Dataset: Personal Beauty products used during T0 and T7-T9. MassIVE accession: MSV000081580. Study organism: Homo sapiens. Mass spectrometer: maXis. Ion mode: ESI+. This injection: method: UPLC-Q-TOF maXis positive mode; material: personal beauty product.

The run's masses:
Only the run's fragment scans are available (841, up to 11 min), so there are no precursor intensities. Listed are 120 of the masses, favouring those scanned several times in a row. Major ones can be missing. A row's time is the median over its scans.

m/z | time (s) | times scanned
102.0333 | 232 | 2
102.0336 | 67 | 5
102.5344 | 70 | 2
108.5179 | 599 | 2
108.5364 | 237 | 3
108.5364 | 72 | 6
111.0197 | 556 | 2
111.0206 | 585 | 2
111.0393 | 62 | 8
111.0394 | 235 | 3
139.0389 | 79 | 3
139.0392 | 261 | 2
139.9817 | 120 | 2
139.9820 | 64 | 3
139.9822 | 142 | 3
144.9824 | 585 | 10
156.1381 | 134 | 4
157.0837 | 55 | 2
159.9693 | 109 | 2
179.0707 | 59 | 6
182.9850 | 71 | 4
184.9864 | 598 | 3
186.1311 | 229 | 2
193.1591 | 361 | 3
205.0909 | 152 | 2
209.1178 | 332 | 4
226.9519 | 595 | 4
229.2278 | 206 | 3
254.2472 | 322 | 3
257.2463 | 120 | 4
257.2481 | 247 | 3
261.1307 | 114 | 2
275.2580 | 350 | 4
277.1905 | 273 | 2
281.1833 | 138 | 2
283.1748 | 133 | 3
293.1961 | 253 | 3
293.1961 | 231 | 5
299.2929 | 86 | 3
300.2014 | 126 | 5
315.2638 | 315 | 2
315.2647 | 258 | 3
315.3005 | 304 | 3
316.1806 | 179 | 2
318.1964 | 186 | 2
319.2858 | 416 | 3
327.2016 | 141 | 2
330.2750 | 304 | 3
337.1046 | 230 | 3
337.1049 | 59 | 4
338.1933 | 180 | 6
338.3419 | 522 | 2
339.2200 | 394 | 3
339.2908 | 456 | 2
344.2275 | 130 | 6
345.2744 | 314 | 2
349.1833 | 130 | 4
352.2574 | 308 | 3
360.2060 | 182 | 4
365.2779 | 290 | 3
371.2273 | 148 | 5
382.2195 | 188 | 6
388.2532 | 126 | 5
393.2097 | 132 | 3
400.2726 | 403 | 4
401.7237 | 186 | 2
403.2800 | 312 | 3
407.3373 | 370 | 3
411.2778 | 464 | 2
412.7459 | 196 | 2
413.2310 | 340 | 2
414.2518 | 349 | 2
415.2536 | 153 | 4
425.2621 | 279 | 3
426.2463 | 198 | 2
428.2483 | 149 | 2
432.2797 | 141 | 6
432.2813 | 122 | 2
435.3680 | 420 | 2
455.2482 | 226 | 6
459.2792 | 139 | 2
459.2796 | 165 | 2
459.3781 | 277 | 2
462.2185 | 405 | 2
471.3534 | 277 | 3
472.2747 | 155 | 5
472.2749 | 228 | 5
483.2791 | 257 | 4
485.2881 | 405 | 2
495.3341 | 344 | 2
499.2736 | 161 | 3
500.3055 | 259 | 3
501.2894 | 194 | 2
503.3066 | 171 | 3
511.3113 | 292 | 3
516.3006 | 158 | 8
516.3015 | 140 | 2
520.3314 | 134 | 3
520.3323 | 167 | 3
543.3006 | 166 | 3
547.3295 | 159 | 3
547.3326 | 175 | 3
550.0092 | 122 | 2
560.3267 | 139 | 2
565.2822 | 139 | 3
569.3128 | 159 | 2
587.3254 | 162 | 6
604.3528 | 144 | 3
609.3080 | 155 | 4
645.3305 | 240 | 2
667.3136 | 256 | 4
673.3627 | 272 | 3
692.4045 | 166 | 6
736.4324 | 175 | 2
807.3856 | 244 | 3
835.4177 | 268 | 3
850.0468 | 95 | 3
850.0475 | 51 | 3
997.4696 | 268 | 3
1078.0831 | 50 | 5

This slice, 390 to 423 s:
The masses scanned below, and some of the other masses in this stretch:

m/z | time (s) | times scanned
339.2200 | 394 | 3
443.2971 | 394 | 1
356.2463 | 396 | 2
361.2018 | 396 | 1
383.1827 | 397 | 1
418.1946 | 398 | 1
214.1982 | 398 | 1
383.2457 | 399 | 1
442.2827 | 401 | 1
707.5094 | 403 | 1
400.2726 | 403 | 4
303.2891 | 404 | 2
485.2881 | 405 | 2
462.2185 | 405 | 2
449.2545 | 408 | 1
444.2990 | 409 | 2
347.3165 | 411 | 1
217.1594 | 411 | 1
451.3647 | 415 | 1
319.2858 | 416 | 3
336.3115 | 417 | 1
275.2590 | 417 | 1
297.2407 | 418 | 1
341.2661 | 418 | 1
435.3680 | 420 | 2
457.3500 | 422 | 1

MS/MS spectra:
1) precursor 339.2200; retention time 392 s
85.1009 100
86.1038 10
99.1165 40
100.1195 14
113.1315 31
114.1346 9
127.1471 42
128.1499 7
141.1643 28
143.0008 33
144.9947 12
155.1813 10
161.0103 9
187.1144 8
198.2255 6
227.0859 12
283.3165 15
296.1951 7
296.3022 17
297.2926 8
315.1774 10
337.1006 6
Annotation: Small ions: 141.1643 C10H21+, 127.1471 C9H19+, 113.1315 C8H17+, 99.1165 C7H15+, 85.1009 C6H13+. No formula scored well. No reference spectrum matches.

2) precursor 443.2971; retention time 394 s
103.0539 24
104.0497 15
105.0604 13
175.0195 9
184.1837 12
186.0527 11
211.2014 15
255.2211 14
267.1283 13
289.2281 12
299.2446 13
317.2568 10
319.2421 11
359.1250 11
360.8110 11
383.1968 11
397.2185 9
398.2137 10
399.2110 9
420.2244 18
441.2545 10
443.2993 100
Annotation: Composition C22H44NaO7+; not identified further. Another ion of the same compound would help confirm this.

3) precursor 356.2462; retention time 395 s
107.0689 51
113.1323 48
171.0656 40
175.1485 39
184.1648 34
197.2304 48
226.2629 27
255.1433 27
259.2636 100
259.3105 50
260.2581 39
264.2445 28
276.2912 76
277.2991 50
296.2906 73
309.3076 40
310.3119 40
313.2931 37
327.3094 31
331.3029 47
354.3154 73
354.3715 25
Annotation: Small ions: 113.1323 C8H17+, 107.0689 C4H11O3+. No formula scored well. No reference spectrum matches.

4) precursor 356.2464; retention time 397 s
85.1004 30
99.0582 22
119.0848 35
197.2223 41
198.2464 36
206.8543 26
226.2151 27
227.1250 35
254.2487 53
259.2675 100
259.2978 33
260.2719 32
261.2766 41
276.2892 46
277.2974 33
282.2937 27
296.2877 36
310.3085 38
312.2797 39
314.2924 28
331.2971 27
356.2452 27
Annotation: Neutral losses: SO3 to 276.2892. Small ions: 85.1004 C6H13+. No formula scored well. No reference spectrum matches.

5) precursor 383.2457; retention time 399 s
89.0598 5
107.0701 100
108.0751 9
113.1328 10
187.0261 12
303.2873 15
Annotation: Likely 2-(2-tetradecoxyethoxy)ethyl hydrogen sulfate, CCCCCCCCCCCCCCOCCOCCOS(=O)(=O)O or a close isomer (C18H38O6S, [M+H]+). Likely class: Organic sulfuric acids and derivatives.
Fragment ions:
- 303.2873 C18H39O3+
- 187.0261 C4H11O6S+
- 113.1328 C8H17+
- 107.0701 C4H11O3+
- 89.0598 C4H9O2+

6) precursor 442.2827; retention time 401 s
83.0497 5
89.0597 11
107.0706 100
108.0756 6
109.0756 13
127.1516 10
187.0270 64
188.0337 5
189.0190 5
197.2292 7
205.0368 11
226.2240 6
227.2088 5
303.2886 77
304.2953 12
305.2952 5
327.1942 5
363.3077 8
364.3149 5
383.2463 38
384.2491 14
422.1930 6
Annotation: Small ions: 107.0706 C4H11O3+, 89.0597 C4H9O2+. No formula scored well. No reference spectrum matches.

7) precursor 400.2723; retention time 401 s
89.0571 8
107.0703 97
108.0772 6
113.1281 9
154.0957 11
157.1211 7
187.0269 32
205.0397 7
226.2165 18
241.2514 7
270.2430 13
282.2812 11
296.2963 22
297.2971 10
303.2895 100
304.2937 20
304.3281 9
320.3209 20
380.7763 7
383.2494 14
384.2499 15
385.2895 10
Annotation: Appears at about the same time as scan 5, and the two masses fit one molecule, C18H38O6S, as [M+H]+ there and [M+NH4]+ here. That would make the ion C18H42NO6S+.
Fragment ions:
- 303.2895 C18H39O3+
- 270.2430 C16H32NO2+
- 241.2514 C16H33O+
- 187.0269 C4H11O6S+
- 157.1211 C9H17O2+
- 107.0703 C4H11O3+
Possible structures for C18H38O6S [M+NH4]+ (probability):
- 2-(2-tetradecoxyethoxy)ethyl hydrogen sulfate, CCCCCCCCCCCCCCOCCOCCOS(=O)(=O)O: 0.51
- not listed: 0.49

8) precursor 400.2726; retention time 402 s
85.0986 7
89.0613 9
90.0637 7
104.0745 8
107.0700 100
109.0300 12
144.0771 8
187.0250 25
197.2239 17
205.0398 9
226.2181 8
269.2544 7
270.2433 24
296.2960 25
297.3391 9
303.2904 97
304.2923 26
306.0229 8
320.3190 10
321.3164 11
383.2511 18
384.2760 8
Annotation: Appears at about the same time as scan 5, and the two masses fit one molecule, C18H38O6S, as [M+H]+ there and [M+NH4]+ here. That would make the ion C18H42NO6S+.
Fragment ions:
- 303.2904 C18H39O3+
- 270.2433 C16H32NO2+
- 107.0700 C4H11O3+

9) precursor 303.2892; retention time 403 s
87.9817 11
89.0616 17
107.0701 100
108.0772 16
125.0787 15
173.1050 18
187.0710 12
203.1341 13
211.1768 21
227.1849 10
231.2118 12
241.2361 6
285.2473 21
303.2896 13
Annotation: Composition C18H39O3+; not identified further. This scan alone may not settle the call. Much of the strong signal is not assigned to this ion.

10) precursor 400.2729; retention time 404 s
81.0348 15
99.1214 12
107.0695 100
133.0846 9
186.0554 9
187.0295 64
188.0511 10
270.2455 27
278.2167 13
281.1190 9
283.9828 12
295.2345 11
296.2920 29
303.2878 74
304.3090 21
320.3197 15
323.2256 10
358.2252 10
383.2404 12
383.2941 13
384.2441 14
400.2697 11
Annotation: Appears at about the same time as scan 5, and the two masses fit one molecule, C18H38O6S, as [M+H]+ there and [M+NH4]+ here. So this ion is probably C18H42NO6S+.

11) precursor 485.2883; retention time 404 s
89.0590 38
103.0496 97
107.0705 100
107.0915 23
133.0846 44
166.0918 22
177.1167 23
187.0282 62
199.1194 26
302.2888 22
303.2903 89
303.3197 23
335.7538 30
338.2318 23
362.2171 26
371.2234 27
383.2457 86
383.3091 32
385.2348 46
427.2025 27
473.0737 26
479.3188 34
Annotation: Small ions: 107.0705 C4H11O3+, 89.0590 C4H9O2+. Often a marker: 89.0590 (polyethylene glycol unit); isomers are possible. No formula scored well. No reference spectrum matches.

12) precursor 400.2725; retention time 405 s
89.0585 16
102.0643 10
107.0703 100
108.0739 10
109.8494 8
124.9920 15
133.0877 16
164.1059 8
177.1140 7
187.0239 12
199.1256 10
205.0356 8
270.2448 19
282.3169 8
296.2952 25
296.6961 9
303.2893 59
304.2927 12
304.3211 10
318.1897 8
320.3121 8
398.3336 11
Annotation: Elutes with scan 5, and the two masses fit one molecule, C18H38O6S, as [M+H]+ there and [M+NH4]+ here. The ion is then C18H42NO6S+.
Fragment ions:
- 303.2893 C18H39O3+
- 270.2448 C16H32NO2+
- 164.1059 C10H14NO+
- 107.0703 C4H11O3+
- 89.0585 C4H9O2+
Possible structures for C18H38O6S [M+NH4]+ (probability):
- 2-(2-tetradecoxyethoxy)ethyl hydrogen sulfate, CCCCCCCCCCCCCCOCCOCCOS(=O)(=O)O: 0.37
- not listed: 0.63

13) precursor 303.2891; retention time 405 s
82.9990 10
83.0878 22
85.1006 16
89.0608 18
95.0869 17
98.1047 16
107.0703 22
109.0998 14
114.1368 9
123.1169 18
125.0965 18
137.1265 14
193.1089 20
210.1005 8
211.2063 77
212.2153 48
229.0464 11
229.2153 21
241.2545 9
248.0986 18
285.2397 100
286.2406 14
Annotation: Composition C18H39O3+; not identified further. This scan alone may not settle the call. Much of the strong signal is not assigned to this ion.

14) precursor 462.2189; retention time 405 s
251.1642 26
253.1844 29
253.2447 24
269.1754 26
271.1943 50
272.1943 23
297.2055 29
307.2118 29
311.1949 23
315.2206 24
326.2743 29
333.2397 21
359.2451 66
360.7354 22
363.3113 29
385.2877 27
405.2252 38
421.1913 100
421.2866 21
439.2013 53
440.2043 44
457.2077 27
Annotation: No formula scored well. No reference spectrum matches.

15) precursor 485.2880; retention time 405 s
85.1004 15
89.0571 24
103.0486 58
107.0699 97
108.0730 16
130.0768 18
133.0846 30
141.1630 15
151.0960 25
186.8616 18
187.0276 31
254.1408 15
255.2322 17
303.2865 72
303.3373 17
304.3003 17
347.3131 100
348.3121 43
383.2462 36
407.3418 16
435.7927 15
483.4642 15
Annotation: Small ions: 141.1630 C10H21+, 107.0699 C4H11O3+, 85.1004 C6H13+. No formula scored well. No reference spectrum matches.

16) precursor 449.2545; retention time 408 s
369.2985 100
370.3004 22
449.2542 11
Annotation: Likely 2-[2-(2-tetradecoxyethoxy)ethoxy]ethyl hydrogen sulfate, CCCCCCCCCCCCCCOCCOCCOCCOS(=O)(=O)O or a close isomer (C20H42O7S, [M+Na]+). Likely class: Organic sulfuric acids and derivatives.
Fragment ions:
- 449.2542 precursor
- 369.2985 C20H42NaO4+

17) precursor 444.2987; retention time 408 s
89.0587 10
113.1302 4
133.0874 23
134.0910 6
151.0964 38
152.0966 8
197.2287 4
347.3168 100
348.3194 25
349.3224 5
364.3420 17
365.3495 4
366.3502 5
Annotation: Comes out with scan 16, and the two masses fit one molecule, C20H42O7S, as [M+Na]+ there and [M+NH4]+ here. The ion is then C20H46NO7S+.
Fragment ions:
- 347.3168 C20H43O4+
- 151.0964 C6H15O4+
- 89.0587 C4H9O2+

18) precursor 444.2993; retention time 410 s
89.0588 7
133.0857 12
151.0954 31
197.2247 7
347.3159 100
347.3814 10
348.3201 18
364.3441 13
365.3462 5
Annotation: Appears at about the same time as scan 16, and the two masses fit one molecule, C20H42O7S, as [M+Na]+ there and [M+NH4]+ here. The ion is then C20H46NO7S+.
Fragment ions:
- 347.3159 C20H43O4+
- 197.2247 C14H29+
- 151.0954 C6H15O4+
- 133.0857 C6H13O3+
- 89.0588 C4H9O2+
Possible structures for C20H42O7S [M+NH4]+ (probability):
- 2-[2-(2-tetradecoxyethoxy)ethoxy]ethyl hydrogen sulfate, CCCCCCCCCCCCCCOCCOCCOCCOS(=O)(=O)O: 0.50
- not listed: 0.50

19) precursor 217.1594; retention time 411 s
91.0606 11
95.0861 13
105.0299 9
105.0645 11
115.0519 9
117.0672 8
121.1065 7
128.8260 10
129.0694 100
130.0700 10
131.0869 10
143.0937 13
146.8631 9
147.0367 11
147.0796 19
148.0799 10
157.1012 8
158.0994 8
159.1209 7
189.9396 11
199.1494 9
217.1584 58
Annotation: C15H21O+; most likely C15H20O as [M+H]+. No structure assigned.
Fragment ions:
- 217.1584 precursor
- 199.1494 C15H19+
- 157.1012 C12H13+
- 147.0796 C10H11O+
- 129.0694 C10H9+
- 95.0861 C7H11+
Possible structures for C15H20O [M+H]+ (probability):
- alpha-hexylcinnamaldehyde, CCCCCCC(C=O)=Cc1ccccc1: 0.38
- 1-[2-(2-methylpentan-2-yl)phenyl]prop-2-en-1-one, C=CC(=O)c1ccccc1C(C)(C)CCC: 0.07
- not listed: 0.55

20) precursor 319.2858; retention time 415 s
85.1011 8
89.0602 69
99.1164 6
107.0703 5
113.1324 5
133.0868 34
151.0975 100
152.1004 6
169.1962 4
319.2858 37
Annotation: Composition C18H39O4+; not identified further. Likely class: Organooxygen compounds.
Fragment ions:
- 319.2858 precursor
- 169.1962 C12H25+
- 151.0975 C6H15O4+
- 113.1324 C8H17+
- 107.0703 C4H11O3+
- 99.1164 C7H15+
- 85.1011 C6H13+

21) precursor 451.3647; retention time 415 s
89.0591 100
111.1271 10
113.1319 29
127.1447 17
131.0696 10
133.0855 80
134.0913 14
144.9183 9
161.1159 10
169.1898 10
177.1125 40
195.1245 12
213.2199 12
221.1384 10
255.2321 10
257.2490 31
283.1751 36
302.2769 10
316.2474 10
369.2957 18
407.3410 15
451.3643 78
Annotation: Tentatively Hexaethylene glycol monododecyl ether, CCCCCCCCCCCCOCCOCCOCCOCCOCCOCCO or a related isomer (C24H50O7, [M+H]+). Likely class: Organooxygen compounds.
Fragment ions:
- 451.3643 precursor
- 283.1751 C12H27O7+
- 257.2490 C16H33O2+
- 213.2199 C14H29O+
- 161.1159 C8H17O3+
- 131.0696 C6H11O3+
- 113.1319 C8H17+
Possible structures for C24H50O7 [M+H]+ (probability):
- Hexaethylene glycol monododecyl ether, CCCCCCCCCCCCOCCOCCOCCOCCOCCOCCO: 0.27
- not listed: 0.73

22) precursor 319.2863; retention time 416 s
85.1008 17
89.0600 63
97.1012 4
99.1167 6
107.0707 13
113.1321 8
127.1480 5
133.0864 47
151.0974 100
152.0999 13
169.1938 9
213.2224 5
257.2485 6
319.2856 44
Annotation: Composition C18H39O4+; not identified further. Likely class: Organooxygen compounds.
Fragment ions:
- 319.2856 precursor
- 257.2485 C16H33O2+
- 213.2224 C14H29O+
- 169.1938 C12H25+
- 151.0974 C6H15O4+
- 127.1480 C9H19+
- 113.1321 C8H17+
- 107.0707 C4H11O3+
- 99.1167 C7H15+
- 97.1012 C7H13+
- 85.1008 C6H13+

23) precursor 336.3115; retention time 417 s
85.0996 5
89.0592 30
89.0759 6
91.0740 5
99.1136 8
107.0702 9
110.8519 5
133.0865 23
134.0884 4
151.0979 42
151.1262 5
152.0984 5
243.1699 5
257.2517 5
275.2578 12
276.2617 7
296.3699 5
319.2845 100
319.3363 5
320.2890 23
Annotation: Likely Triethylene Glycol Monododecyl Ether, CCCCCCCCCCCCOCCOCCOCCO or a close isomer (C18H38O4, [M+NH4]+). Likely class: Organooxygen compounds.
Fragment ions:
- 319.2845 C18H39O4+
- 275.2578 C16H35O3+
- 107.0702 C4H11O3+
- 91.0740 C4H11O2+
Possible structures for C18H38O4 [M+NH4]+ (probability):
- Triethylene Glycol Monododecyl Ether, CCCCCCCCCCCCOCCOCCOCCO: 0.44
- not listed: 0.56

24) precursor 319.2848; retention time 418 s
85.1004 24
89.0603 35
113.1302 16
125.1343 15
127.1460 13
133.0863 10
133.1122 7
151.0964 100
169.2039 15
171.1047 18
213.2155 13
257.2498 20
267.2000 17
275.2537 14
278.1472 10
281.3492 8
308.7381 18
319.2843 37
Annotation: Comes out with scan 23, and together they fit one molecule, C18H38O4, as [M+NH4]+ there and [M+H]+ here. So this ion is probably C18H39O4+.
Fragment ions:
- 319.2843 precursor
- 151.0964 C6H15O4+
- 85.1004 C6H13+

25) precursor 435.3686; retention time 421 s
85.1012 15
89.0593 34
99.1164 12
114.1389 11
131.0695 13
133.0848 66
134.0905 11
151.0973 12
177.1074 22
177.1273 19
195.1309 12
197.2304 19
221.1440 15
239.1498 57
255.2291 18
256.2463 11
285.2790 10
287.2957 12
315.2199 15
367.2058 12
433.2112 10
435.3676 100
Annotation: C24H51O6+; most likely C24H50O6 as [M+H]+. No structure assigned.
Fragment ions:
- 435.3676 precursor
- 287.2957 C18H39O2+
- 285.2790 C18H37O2+
- 239.1498 C10H23O6+
- 177.1273 C12H17O+
- 151.0973 C6H15O4+
- 131.0695 C6H11O3+
- 99.1164 C7H15+
- 85.1012 C6H13+
Possible structures for C24H50O6 [M+H]+ (probability):
- CCCCCCCCCCCCCCOCCOCCOCCOCCOCCO: 0.37
- CCCCCCCCOCCOCCOCCOCCOCCOCCCCCC: 0.22
- CCCCCCCOCCOCCOCCOCCOCCOCCCCCCC: 0.05
- CCCCCCCCCCOCCOCCOCCOCCOCCOCCCC: 0.04
- not listed: 0.32

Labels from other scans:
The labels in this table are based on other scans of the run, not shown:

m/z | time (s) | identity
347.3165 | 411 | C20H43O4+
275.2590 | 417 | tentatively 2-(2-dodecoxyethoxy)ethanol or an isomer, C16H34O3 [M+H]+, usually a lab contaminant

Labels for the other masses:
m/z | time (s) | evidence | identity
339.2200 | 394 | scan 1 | unknown
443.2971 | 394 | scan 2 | probably C22H44NaO7+
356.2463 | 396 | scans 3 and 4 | unknown
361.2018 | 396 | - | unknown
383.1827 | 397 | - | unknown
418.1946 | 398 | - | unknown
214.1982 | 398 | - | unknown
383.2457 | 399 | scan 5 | likely 2-(2-tetradecoxyethoxy)ethyl hydrogen sulfate or an isomer, C18H38O6S [M+H]+, usually a lab contaminant
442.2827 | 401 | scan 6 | unknown
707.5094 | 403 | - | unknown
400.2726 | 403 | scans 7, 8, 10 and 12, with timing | probably [M+NH4]+ of the molecule that gives 383.2457 (C18H38O6S), usually a lab contaminant
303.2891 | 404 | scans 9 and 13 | probably C18H39O3+ (the spectrum may be mixed)
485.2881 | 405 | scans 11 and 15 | unknown
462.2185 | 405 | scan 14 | unknown
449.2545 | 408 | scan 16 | likely 2-[2-(2-tetradecoxyethoxy)ethoxy]ethyl hydrogen sulfate or an isomer, C20H42O7S [M+Na]+, usually a lab contaminant
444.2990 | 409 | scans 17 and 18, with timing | probably [M+NH4]+ of the molecule that gives 449.2545 (C20H42O7S), usually a lab contaminant
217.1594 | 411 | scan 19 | probably C15H20O [M+H]+
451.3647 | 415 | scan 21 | tentatively Hexaethylene glycol monododecyl ether or an isomer, C24H50O7 [M+H]+, usually a lab contaminant
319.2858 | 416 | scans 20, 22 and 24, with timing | probably [M+H]+ of the molecule that gives 336.3115 (likely Triethylene Glycol Monododecyl Ether or an isomer), usually a lab contaminant
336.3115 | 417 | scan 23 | likely Triethylene Glycol Monododecyl Ether or an isomer, C18H38O4 [M+NH4]+, usually a lab contaminant
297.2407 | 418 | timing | probably [M+Na]+ of the molecule that gives 275.2590 (tentatively 2-(2-dodecoxyethoxy)ethanol or an isomer), usually a lab contaminant
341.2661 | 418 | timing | probably [M+Na]+ of the molecule that gives 336.3115 (likely Triethylene Glycol Monododecyl Ether or an isomer), usually a lab contaminant
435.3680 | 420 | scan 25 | probably C24H50O6 [M+H]+
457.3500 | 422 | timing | probably [M+Na]+ of the molecule that gives 435.3680 (C24H50O6)

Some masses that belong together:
- At 399 s, 2 masses probably come from one molecule, likely 2-(2-tetradecoxyethoxy)ethyl hydrogen sulfate or an isomer (C18H38O6S), usually a lab contaminant: 383.2457 [M+H]+ and 400.2726 [M+NH4]+.
- At 408 s, 2 masses probably come from one molecule, likely 2-[2-(2-tetradecoxyethoxy)ethoxy]ethyl hydrogen sulfate or an isomer (C20H42O7S), usually a lab contaminant: 449.2545 [M+Na]+ and 444.2990 [M+NH4]+.
- At 417 s, 3 masses probably come from one molecule, likely Triethylene Glycol Monododecyl Ether or an isomer (C18H38O4), usually a lab contaminant: 336.3115 [M+NH4]+, 319.2858 [M+H]+ and 341.2661 [M+Na]+.
- At 417 s, 2 masses probably come from one molecule, tentatively 2-(2-dodecoxyethoxy)ethanol or an isomer (C16H34O3), usually a lab contaminant: 275.2590 [M+H]+ and 297.2407 [M+Na]+.
- At 420 s, 2 masses probably come from one molecule, C24H50O6: 435.3680 [M+H]+ and 457.3500 [M+Na]+.